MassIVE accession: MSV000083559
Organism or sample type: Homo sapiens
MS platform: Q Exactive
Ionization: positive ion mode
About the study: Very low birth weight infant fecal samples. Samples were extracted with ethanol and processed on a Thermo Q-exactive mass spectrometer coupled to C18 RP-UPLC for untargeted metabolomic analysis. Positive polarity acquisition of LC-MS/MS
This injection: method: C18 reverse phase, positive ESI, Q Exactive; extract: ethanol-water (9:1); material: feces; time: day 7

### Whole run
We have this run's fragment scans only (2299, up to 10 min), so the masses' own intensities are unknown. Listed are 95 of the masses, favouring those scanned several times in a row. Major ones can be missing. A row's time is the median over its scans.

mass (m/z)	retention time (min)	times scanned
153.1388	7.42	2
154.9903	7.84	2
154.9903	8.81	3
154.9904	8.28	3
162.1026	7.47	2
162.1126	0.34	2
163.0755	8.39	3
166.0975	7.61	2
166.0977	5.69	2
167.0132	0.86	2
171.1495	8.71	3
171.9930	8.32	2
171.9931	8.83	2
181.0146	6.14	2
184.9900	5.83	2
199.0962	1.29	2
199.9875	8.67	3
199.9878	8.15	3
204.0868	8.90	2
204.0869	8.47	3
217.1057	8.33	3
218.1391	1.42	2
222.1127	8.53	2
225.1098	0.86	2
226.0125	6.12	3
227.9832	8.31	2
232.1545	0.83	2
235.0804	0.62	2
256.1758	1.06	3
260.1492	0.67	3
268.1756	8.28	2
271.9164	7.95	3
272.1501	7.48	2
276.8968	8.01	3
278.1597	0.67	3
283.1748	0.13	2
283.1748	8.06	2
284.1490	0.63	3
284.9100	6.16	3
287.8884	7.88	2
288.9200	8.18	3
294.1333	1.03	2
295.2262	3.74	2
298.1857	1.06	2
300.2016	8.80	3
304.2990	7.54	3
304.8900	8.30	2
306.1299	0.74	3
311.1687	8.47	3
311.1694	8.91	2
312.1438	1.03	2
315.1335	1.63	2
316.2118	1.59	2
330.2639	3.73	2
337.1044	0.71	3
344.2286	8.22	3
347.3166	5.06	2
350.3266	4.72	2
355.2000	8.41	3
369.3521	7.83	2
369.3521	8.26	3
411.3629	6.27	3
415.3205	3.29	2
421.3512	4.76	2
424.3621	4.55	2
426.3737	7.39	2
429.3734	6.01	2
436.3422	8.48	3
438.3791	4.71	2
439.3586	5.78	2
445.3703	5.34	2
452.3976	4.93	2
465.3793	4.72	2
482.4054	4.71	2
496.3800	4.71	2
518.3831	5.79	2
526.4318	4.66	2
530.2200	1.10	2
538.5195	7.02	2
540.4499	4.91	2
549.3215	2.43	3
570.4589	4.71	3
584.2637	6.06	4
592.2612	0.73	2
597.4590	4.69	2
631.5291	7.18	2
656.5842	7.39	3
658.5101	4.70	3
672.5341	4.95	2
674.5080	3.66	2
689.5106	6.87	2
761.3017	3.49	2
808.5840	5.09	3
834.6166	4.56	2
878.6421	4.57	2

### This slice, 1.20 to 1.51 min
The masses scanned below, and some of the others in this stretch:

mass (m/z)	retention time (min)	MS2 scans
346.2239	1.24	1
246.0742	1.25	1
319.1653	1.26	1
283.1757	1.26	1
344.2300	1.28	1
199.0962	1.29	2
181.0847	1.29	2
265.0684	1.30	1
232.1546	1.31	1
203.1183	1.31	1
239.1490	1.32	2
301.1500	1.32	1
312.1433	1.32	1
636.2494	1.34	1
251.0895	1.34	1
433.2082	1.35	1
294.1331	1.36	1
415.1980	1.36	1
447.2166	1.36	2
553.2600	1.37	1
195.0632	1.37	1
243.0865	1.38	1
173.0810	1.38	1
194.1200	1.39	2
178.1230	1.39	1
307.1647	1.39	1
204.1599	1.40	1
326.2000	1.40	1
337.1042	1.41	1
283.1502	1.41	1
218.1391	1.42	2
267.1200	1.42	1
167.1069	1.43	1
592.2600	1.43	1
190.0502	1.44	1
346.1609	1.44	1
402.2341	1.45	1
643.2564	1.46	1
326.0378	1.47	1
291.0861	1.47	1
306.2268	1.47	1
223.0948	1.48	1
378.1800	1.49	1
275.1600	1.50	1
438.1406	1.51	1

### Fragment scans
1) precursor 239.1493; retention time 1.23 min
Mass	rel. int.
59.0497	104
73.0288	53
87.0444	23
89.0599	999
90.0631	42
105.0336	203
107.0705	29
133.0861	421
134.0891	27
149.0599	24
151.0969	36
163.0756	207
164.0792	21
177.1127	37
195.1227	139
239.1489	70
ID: [M+H]+ of C10H22O6; probably pentaethylene glycol, OCCOCCOCCOCCOCCO or a near isomer. Class: Organooxygen compounds.
Chance of each structure for C10H22O6 [M+H]+: pentaethylene glycol, OCCOCCOCCOCCOCCO: 0.46 | none of these: 0.54
Assigned peaks: m/z 239.1489 C10H23O6+ precursor | m/z 195.1227 C8H19O5+ loss of C2H4O | m/z 133.0861 C6H13O3+ loss of C4H10O3 | m/z 105.0336 C7H5O+ | m/z 89.0599 C4H9O2+ loss of C6H14O4 | m/z 73.0288 C3H5O2+ | m/z 59.0497 C3H7O+ loss of C7H16O5

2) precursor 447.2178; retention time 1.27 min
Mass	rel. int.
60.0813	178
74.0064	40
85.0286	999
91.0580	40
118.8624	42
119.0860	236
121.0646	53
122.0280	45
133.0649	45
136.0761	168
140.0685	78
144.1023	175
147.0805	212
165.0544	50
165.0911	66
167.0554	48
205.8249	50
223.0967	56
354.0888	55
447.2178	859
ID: Fragments with one fitting formula: 144.1023 C7H14NO2+, 136.0761 C8H10NO+, 119.0860 C9H11+, 85.0286 C4H5O2+, 60.0813 C3H10N+. Possible markers: 136.0761 (tyrosine immonium), 85.0286 (the acylcarnitine marker).

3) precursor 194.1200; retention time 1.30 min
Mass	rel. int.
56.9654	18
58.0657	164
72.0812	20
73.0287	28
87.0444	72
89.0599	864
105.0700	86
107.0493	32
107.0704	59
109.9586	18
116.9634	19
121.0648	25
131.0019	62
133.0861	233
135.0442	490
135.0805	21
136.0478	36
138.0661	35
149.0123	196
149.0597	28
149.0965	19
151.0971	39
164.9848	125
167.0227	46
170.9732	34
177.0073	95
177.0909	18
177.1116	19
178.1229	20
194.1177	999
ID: Ion C11H16NO2+, likely [M+H]+ of C11H15NO2; structure open.
Assigned peaks: m/z 194.1177 C11H16NO2+ precursor | m/z 135.0442 C8H7O2+ loss of C3H9N | m/z 105.0700 C8H9+ loss of C3H7NO2 | m/z 87.0444 C4H7O2+ loss of C7H9N | m/z 58.0657 C3H8N+ loss of C8H8O2

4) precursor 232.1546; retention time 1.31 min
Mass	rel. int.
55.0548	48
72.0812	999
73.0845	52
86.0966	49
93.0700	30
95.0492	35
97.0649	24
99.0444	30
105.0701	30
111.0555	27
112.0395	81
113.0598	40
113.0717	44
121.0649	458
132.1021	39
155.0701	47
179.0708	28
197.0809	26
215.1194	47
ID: The ion is C11H22NO4+.
Assigned peaks: m/z 155.0701 C8H11O3+ | m/z 121.0649 C8H9O+ | m/z 112.0395 C5H6NO2+ | m/z 86.0966 C5H12N+ loss of C6H10O4 | m/z 72.0812 C4H10N+ loss of C7H12O4 | m/z 55.0548 C4H7+ loss of C7H15NO4

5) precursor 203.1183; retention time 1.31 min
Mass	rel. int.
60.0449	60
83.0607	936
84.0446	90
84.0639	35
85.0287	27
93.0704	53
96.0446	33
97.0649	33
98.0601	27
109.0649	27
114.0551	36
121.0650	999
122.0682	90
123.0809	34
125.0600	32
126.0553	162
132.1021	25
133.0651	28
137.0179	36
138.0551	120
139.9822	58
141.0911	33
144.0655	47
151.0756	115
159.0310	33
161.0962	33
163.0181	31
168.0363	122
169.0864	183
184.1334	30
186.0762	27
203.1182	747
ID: Ion formula probably C12H15N2O+.
Assigned peaks: m/z 203.1182 C12H15N2O+ precursor | m/z 121.0650 C8H9O+ loss of C4H6N2 | m/z 93.0704 C7H9+ loss of C5H6N2O | m/z 84.0446 C4H6NO+ loss of C8H9N | m/z 83.0607 C4H7N2+ loss of C8H8O | m/z 60.0449 C2H6NO+ loss of C10H9N

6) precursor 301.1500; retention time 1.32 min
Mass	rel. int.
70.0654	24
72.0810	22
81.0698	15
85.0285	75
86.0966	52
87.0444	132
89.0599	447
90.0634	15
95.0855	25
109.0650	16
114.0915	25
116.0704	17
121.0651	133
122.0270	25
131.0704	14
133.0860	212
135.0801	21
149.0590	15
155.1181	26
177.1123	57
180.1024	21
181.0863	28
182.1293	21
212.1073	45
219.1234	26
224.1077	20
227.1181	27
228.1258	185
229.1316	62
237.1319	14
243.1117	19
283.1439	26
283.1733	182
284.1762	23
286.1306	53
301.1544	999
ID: Fragments with one fitting formula: 95.0855 C7H11+, 89.0599 C4H9O2+, 87.0444 C4H7O2+, 86.0966 C5H12N+, 85.0285 C4H5O2+, 72.0810 C4H10N+, 70.0654 C4H8N+. Possible markers: 89.0599 (polyethylene glycol unit).

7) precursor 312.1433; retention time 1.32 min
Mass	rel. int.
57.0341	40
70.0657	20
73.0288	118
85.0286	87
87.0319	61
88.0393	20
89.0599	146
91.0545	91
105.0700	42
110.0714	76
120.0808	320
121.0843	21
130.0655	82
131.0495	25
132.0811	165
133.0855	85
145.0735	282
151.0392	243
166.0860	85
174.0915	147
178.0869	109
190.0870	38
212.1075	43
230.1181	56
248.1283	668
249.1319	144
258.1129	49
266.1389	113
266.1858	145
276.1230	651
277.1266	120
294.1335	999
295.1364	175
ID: Ion C15H22NO6+, likely [M+H]+ of C15H21NO6; structure open.
Chance of each structure for C15H21NO6 [M+H]+: CC1OC(O)(CNC(Cc2ccccc2)C(=O)O)C(O)C1O (in silico): 0.13 | none of these: 0.87
Assigned peaks: m/z 294.1335 C15H20NO5+ loss of H2O | m/z 276.1230 C15H18NO4+ loss of 2 H2O | m/z 266.1389 C14H20NO4+ loss of CH2O2 | m/z 258.1129 C15H16NO3+ loss of 3 H2O | m/z 248.1283 C14H18NO3+ loss of CH2O2 + H2O | m/z 230.1181 C14H16NO2+ | m/z 212.1075 C14H14NO+ | m/z 178.0869 C10H12NO2+ loss of C5H10O4 | m/z 174.0915 C11H12NO+ loss of C4H10O5 | m/z 166.0860 C9H12NO2+ loss of C6H10O4 | m/z 151.0392 C8H7O3+ loss of C7H15NO3 | m/z 133.0855 C6H13O3+ loss of C9H9NO3 | m/z 132.0811 C9H10N+ loss of C6H12O6 | m/z 130.0655 C9H8N+ loss of C6H14O6 | m/z 120.0808 C8H10N+ loss of C7H12O6 | m/z 105.0700 C8H9+ | m/z 91.0545 C7H7+ | m/z 89.0599 C4H9O2+ | m/z 85.0286 C4H5O2+ | m/z 73.0288 C3H5O2+ | m/z 57.0341 C3H5O+

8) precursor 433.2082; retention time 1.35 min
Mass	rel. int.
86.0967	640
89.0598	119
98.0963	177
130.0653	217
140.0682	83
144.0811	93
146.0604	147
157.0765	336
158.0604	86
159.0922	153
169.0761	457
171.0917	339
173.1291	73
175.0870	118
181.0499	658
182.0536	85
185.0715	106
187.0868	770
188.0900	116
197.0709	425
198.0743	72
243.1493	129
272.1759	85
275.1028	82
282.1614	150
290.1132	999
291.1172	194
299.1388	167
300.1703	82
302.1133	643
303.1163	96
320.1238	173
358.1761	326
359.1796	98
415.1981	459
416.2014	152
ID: Ion formula probably C21H29N4O6+.
Chance of each structure for C21H28N4O6 [M+H]+: CC(C)CC(N)C(=O)NC(Cc1c[nH]c2ccccc12)C(=O)NC(CC(=O)O)C(=O)O: 0.11 | CCC(C)C(N)C(=O)NC(Cc1c[nH]c2ccccc12)C(=O)NC(CC(=O)O)C(=O)O: 0.07 | none of these: 0.82
Assigned peaks: m/z 415.1981 C21H27N4O5+ loss of H2O | m/z 358.1761 C19H24N3O4+ loss of C2H5NO2 | m/z 320.1238 C15H18N3O5+ loss of C6H11NO | m/z 302.1133 C15H16N3O4+ loss of C6H13NO2 | m/z 300.1703 C17H22N3O2+ loss of C4H7NO4 | m/z 299.1388 C17H19N2O3+ loss of C4H10N2O3 | m/z 290.1132 C14H16N3O4+ loss of C7H13NO2 | m/z 282.1614 C17H20N3O+ loss of C4H9NO5 | m/z 275.1028 C14H15N2O4+ loss of C7H14N2O2 | m/z 272.1759 C16H22N3O+ loss of C5H7NO5 | m/z 243.1493 C15H19N2O+ loss of C6H10N2O5 | m/z 197.0709 C12H9N2O+ | m/z 187.0868 C11H11N2O+ | m/z 185.0715 C11H9N2O+ | m/z 181.0499 C9H9O4+ | m/z 175.0870 C10H11N2O+ | m/z 173.1291 C8H17N2O2+ | m/z 171.0917 C11H11N2+ | m/z 169.0761 C11H9N2+ | m/z 159.0922 C10H11N2+ | m/z 158.0604 C10H8NO+ | m/z 157.0765 C10H9N2+ | m/z 146.0604 C9H8NO+ | m/z 144.0811 C10H10N+ | m/z 130.0653 C9H8N+ | m/z 98.0963 C6H12N+ | m/z 86.0967 C5H12N+

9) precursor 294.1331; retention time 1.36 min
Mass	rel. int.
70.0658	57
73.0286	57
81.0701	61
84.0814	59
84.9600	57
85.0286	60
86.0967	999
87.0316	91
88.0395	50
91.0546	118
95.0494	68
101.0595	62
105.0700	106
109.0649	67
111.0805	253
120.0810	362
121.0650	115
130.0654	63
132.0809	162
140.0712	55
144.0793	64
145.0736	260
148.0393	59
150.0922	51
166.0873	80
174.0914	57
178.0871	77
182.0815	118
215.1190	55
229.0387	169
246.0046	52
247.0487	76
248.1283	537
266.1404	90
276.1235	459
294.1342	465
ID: Appears at about the same time as scan 7, and together they fit one molecule, C15H21NO6, as [M+H]+ there and [M+H-H2O]+ here. The ion is then C15H20NO5+.
Assigned peaks: m/z 294.1342 C15H20NO5+ precursor | m/z 276.1235 C15H18NO4+ loss of H2O | m/z 266.1404 C14H20NO4+ loss of CO | m/z 248.1283 C14H18NO3+ loss of CH2O2 | m/z 182.0815 C9H12NO3+ loss of C6H8O2 | m/z 178.0871 C10H12NO2+ loss of C5H8O3 | m/z 174.0914 C11H12NO+ loss of C4H8O4 | m/z 166.0873 C9H12NO2+ loss of C6H8O3 | m/z 150.0922 C9H12NO+ loss of C6H8O4 | m/z 148.0393 C8H6NO2+ loss of C7H14O3 | m/z 140.0712 C7H10NO2+ loss of C8H10O3 | m/z 132.0809 C9H10N+ loss of C6H10O5 | m/z 130.0654 C9H8N+ loss of C6H12O5 | m/z 121.0650 C8H9O+ loss of C7H11NO4 | m/z 120.0810 C8H10N+ loss of C7H10O5 | m/z 111.0805 C7H11O+ loss of C8H9NO4 | m/z 109.0649 C7H9O+ loss of C8H11NO4 | m/z 105.0700 C8H9+ loss of C7H11NO5 | m/z 101.0595 C5H9O2+ loss of C10H11NO3 | m/z 95.0494 C6H7O+ loss of C9H13NO4 | m/z 91.0546 C7H7+ | m/z 88.0395 C3H6NO2+ | m/z 86.0967 C5H12N+ | m/z 85.0286 C4H5O2+ | m/z 84.0814 C5H10N+ | m/z 81.0701 C6H9+ | m/z 73.0286 C3H5O2+ | m/z 70.0658 C4H8N+

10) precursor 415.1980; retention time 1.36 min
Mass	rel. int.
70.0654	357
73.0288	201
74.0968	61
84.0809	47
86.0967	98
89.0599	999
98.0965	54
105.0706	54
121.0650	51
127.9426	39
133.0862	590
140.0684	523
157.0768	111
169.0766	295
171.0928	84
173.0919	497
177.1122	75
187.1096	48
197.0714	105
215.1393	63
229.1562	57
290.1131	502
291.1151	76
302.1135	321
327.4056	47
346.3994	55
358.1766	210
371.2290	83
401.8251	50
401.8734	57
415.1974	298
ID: Ion formula probably C21H27N4O5+.
Assigned peaks: m/z 415.1974 C21H27N4O5+ precursor | m/z 358.1766 C19H24N3O4+ loss of C2H3NO | m/z 302.1135 C15H16N3O4+ loss of C6H11NO | m/z 290.1131 C14H16N3O4+ loss of C7H11NO | m/z 229.1562 C11H21N2O3+ loss of C10H6N2O2 | m/z 215.1393 C10H19N2O3+ | m/z 197.0714 C12H9N2O+ | m/z 173.0919 C7H13N2O3+ | m/z 171.0928 C11H11N2+ | m/z 169.0766 C11H9N2+ | m/z 157.0768 C10H9N2+ | m/z 121.0650 C8H9O+ | m/z 105.0706 C8H9+ | m/z 98.0965 C6H12N+ | m/z 86.0967 C5H12N+ | m/z 84.0809 C5H10N+ | m/z 74.0968 C4H12N+ | m/z 73.0288 C3H5O2+ | m/z 70.0654 C4H8N+

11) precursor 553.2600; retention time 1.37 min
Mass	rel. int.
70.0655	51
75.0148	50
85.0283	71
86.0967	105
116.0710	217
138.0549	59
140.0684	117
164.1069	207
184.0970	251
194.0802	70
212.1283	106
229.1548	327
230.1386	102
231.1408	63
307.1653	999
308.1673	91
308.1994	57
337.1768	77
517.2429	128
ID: Mass differences fit C12H20O10 to 229.1548. Fragments with one fitting formula: 116.0710 C5H10NO2+, 86.0967 C5H12N+, 85.0283 C4H5O2+, 70.0655 C4H8N+.

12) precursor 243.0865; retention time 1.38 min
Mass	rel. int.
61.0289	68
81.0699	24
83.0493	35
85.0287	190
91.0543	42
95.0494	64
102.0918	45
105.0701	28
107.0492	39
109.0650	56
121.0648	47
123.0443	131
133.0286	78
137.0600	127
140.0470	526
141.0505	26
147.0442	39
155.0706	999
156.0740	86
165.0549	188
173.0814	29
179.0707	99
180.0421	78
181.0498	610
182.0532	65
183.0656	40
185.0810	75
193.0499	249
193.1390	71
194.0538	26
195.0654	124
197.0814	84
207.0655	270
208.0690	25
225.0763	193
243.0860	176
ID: Ion C11H15O6+, likely [M+H]+ of C11H14O6; structure open.
Chance of each structure for C11H14O6 [M+H]+: 2,3-dihydroxy-1-(4-hydroxy-3,5-dimethoxyphenyl)propan-1-one, COc1cc(C(=O)C(O)CO)cc(OC)c1O: 0.48 | methyl 2-hydroxy-2-(4-hydroxy-3,5-dimethoxyphenyl)acetate, COC(=O)C(O)c1cc(OC)c(O)c(OC)c1: 0.04 | none of these: 0.48
Assigned peaks: m/z 243.0860 C11H15O6+ precursor | m/z 225.0763 C11H13O5+ loss of H2O | m/z 207.0655 C11H11O4+ loss of 2 H2O | m/z 197.0814 C10H13O4+ loss of CH2O2 | m/z 195.0654 C10H11O4+ loss of CH4O2 | m/z 193.0499 C10H9O4+ | m/z 185.0810 C9H13O4+ loss of C2H2O2 | m/z 183.0656 C9H11O4+ loss of C2H4O2 | m/z 181.0498 C9H9O4+ loss of C2H6O2 | m/z 179.0707 C10H11O3+ loss of CH2O2 + H2O | m/z 165.0549 C9H9O3+ loss of C2H6O3 | m/z 155.0706 C8H11O3+ loss of C3H4O3 | m/z 140.0470 C7H8O3+• | m/z 137.0600 C8H9O2+ loss of C3H6O4 | m/z 133.0286 C8H5O2+ | m/z 123.0443 C7H7O2+ loss of C4H8O4 | m/z 121.0648 C8H9O+ loss of C3H6O5 | m/z 109.0650 C7H9O+ loss of C4H6O5 | m/z 95.0494 C6H7O+ loss of C5H8O5 | m/z 91.0543 C7H7+ loss of C4H8O6 | m/z 85.0287 C4H5O2+ loss of C7H10O4 | m/z 61.0289 C2H5O2+ loss of C9H10O4

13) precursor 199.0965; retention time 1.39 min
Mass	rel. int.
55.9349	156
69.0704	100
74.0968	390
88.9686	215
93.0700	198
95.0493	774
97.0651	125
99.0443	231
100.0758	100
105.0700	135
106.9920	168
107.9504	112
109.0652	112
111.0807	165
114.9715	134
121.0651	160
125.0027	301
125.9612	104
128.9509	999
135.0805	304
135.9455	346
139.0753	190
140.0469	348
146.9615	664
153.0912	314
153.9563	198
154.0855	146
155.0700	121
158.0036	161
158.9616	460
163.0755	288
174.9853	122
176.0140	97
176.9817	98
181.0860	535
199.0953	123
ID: The ion is C10H15O4+. A better scan would help confirm this. Some main peaks are unassigned, so the spectrum may be mixed.

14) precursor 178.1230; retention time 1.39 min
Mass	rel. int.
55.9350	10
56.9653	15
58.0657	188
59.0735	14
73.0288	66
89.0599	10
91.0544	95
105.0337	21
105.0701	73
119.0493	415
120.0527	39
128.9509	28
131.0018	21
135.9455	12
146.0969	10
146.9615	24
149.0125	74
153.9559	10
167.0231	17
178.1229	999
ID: Ion C11H16NO+, likely [M]+ of C11H16NO; structure open.
Chance of each structure for C11H16NO [M]+: trimethyl(phenacyl)azanium, C[N+](C)(C)CC(=O)c1ccccc1: 0.51 | none of these: 0.49
Assigned peaks: m/z 178.1229 C11H16NO+ precursor | m/z 119.0493 C8H7O+ loss of C3H9N | m/z 105.0701 C8H9+ loss of C3H7NO | m/z 105.0337 C7H5O+ loss of C4H11N | m/z 91.0544 C7H7+ loss of C4H9NO | m/z 58.0657 C3H8N+ loss of C8H8O

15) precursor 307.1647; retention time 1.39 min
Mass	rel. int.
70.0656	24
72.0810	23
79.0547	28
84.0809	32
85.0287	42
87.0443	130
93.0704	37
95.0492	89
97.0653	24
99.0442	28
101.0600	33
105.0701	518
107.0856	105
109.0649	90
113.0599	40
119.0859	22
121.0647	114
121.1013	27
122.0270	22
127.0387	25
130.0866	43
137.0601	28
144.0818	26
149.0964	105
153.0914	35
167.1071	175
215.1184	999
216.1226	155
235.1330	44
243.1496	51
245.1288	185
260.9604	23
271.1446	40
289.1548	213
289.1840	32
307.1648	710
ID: Ion formula probably C16H23N2O4+.
Assigned peaks: m/z 307.1648 C16H23N2O4+ precursor | m/z 289.1548 C16H21N2O3+ loss of H2O | m/z 245.1288 C14H17N2O2+ loss of C2H6O2 | m/z 243.1496 C15H19N2O+ loss of CH2O2 + H2O | m/z 235.1330 C14H19O3+ loss of C2H4N2O | m/z 215.1184 C13H15N2O+ loss of C3H8O3 | m/z 167.1071 C10H15O2+ loss of C6H8N2O2 | m/z 149.0964 C10H13O+ loss of C6H10N2O3 | m/z 130.0866 C6H12NO2+ loss of C10H11NO2 | m/z 121.0647 C8H9O+ loss of C8H14N2O3 | m/z 113.0599 C6H9O2+ loss of C10H14N2O2 | m/z 109.0649 C7H9O+ loss of C9H14N2O3 | m/z 107.0856 C8H11+ | m/z 105.0701 C8H9+ | m/z 95.0492 C6H7O+ | m/z 87.0443 C4H7O2+ | m/z 85.0287 C4H5O2+

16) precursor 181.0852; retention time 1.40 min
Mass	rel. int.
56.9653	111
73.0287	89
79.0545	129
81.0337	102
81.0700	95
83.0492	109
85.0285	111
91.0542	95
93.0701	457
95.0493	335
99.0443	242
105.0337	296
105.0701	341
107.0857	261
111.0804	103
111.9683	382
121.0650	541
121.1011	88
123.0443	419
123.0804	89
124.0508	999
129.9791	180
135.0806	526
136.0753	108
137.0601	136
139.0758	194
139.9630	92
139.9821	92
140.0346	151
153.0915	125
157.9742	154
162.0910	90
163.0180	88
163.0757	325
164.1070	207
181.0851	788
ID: The ion is C10H13O3+. A better scan would help confirm this.
Assigned peaks: m/z 181.0851 C10H13O3+ precursor | m/z 163.0757 C10H11O2+ loss of H2O | m/z 153.0915 C9H13O2+ loss of CO | m/z 139.0758 C8H11O2+ loss of C2H2O | m/z 137.0601 C8H9O2+ loss of C2H4O | m/z 135.0806 C9H11O+ loss of CH2O2 | m/z 123.0804 C8H11O+ loss of C2H2O2 | m/z 123.0443 C7H7O2+ loss of C3H6O | m/z 121.0650 C8H9O+ loss of C2H4O2 | m/z 111.0804 C7H11O+ loss of C3H2O2 | m/z 107.0857 C8H11+ loss of C2H2O3 | m/z 105.0701 C8H9+ loss of C2H4O3 | m/z 105.0337 C7H5O+ loss of C3H8O2 | m/z 99.0443 C5H7O2+ loss of C5H6O | m/z 95.0493 C6H7O+ loss of C4H6O2 | m/z 93.0701 C7H9+ loss of C3H4O3 | m/z 91.0542 C7H7+ loss of C3H6O3 | m/z 85.0285 C4H5O2+ loss of C6H8O | m/z 83.0492 C5H7O+ loss of C5H6O2 | m/z 81.0700 C6H9+ loss of C4H4O3 | m/z 81.0337 C5H5O+ loss of C5H8O2 | m/z 79.0545 C6H7+ loss of C4H6O3 | m/z 73.0287 C3H5O2+ loss of C7H8O

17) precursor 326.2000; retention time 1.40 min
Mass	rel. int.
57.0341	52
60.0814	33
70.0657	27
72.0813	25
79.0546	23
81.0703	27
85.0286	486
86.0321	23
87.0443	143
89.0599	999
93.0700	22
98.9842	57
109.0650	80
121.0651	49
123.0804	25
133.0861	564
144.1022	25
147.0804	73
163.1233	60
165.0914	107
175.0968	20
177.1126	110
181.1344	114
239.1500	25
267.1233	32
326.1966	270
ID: Tentative formulas, best first: C14H32NO5S+, score 0.17. Fragments with one fitting formula: 163.1233 C10H15N2+, 89.0599 C4H9O2+, 87.0443 C4H7O2+, 85.0286 C4H5O2+, 57.0341 C3H5O+. Possible markers: 89.0599 (polyethylene glycol unit), 85.0286 (the acylcarnitine marker).

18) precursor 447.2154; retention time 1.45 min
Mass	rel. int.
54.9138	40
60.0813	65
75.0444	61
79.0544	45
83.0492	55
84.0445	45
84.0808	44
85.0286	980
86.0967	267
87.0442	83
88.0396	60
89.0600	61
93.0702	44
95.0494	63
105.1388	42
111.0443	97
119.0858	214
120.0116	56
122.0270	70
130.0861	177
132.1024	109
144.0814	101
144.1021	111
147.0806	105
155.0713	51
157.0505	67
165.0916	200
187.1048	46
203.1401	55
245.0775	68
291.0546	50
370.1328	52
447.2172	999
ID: Tentative formulas, best first: C20H35N2O7S+, score 0.19. Fragments with one fitting formula: 155.0713 C8H11O3+, 144.0814 C10H10N+, 132.1024 C6H14NO2+, 119.0858 C9H11+, 89.0600 C4H9O2+, 88.0396 C3H6NO2+, 87.0442 C4H7O2+, 86.0967 C5H12N+, 85.0286 C4H5O2+, 75.0444 C3H7O2+, 60.0813 C3H10N+. Possible markers: 86.0967 (leucine or isoleucine immonium), 85.0286 (the acylcarnitine marker).

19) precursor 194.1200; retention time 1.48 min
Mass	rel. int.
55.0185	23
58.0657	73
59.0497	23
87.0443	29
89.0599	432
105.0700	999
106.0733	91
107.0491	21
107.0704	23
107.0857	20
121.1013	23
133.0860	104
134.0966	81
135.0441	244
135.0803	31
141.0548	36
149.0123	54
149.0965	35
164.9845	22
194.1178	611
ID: The ion is C11H16NO2+.
Assigned peaks: m/z 194.1178 C11H16NO2+ precursor | m/z 135.0441 C8H7O2+ loss of C3H9N | m/z 134.0966 C9H12N+ loss of C2H4O2 | m/z 105.0700 C8H9+ loss of C3H7NO2 | m/z 58.0657 C3H8N+ loss of C8H8O2

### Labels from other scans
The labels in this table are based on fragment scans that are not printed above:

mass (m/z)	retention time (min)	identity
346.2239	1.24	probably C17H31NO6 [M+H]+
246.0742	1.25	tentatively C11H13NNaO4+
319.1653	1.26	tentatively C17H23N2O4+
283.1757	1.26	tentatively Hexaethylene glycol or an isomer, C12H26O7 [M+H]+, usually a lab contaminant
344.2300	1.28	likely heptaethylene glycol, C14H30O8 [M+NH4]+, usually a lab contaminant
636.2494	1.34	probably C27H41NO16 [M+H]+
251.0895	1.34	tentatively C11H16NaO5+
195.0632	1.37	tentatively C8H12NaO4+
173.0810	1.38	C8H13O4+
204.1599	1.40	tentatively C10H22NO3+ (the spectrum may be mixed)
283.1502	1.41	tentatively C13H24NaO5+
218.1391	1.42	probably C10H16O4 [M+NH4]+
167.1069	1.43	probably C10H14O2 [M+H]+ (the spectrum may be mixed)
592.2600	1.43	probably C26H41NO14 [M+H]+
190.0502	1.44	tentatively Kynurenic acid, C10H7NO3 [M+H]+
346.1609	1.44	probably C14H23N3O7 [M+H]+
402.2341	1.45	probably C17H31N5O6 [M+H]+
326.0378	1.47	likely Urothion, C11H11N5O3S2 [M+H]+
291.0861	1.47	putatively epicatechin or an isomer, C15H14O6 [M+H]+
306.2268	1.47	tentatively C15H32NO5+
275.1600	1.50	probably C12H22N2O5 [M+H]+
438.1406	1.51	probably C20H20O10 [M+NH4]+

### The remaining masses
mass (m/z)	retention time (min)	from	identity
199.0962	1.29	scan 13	probably C10H15O4+ (the spectrum may be mixed)
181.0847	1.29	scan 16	probably C10H13O3+
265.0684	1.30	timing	probably [M+Na]+ of the molecule that gives 243.0865 (C11H14O6)
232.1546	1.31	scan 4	C11H22NO4+
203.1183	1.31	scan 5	tentatively C12H15N2O+
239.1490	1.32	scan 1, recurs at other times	likely pentaethylene glycol or an isomer, C10H22O6 [M+H]+, usually a lab contaminant (perhaps background, or a peak's tail)
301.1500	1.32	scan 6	unassigned
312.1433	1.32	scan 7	probably C15H21NO6 [M+H]+
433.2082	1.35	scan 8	tentatively C21H29N4O6+
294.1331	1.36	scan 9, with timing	probably [M+H-H2O]+ of the molecule that gives 312.1433 (C15H21NO6)
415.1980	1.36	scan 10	tentatively C21H27N4O5+
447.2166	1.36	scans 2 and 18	unassigned
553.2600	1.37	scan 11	unassigned
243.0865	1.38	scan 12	probably C11H14O6 [M+H]+
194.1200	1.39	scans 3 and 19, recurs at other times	probably C11H15NO2 [M+H]+ (perhaps background, or a peak's tail)
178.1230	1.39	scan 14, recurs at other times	probably C11H16NO [M]+ (perhaps background, or a peak's tail)
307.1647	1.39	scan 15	tentatively C16H23N2O4+
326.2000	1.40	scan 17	unassigned
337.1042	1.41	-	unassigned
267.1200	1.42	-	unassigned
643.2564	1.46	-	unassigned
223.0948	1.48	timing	probably [M+Na]+ of the molecule that gives 218.1391 (C10H16O4)
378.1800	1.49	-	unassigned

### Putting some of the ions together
- At 1.32 min, 2 masses probably come from one molecule, C15H21NO6: 312.1433 [M+H]+ and 294.1331 [M+H-H2O]+.
- At 1.38 min, 2 masses probably come from one molecule, C11H14O6: 243.0865 [M+H]+ and 265.0684 [M+Na]+.
- At 1.42 min, 2 masses probably come from one molecule, C10H16O4: 218.1391 [M+NH4]+ and 223.0948 [M+Na]+.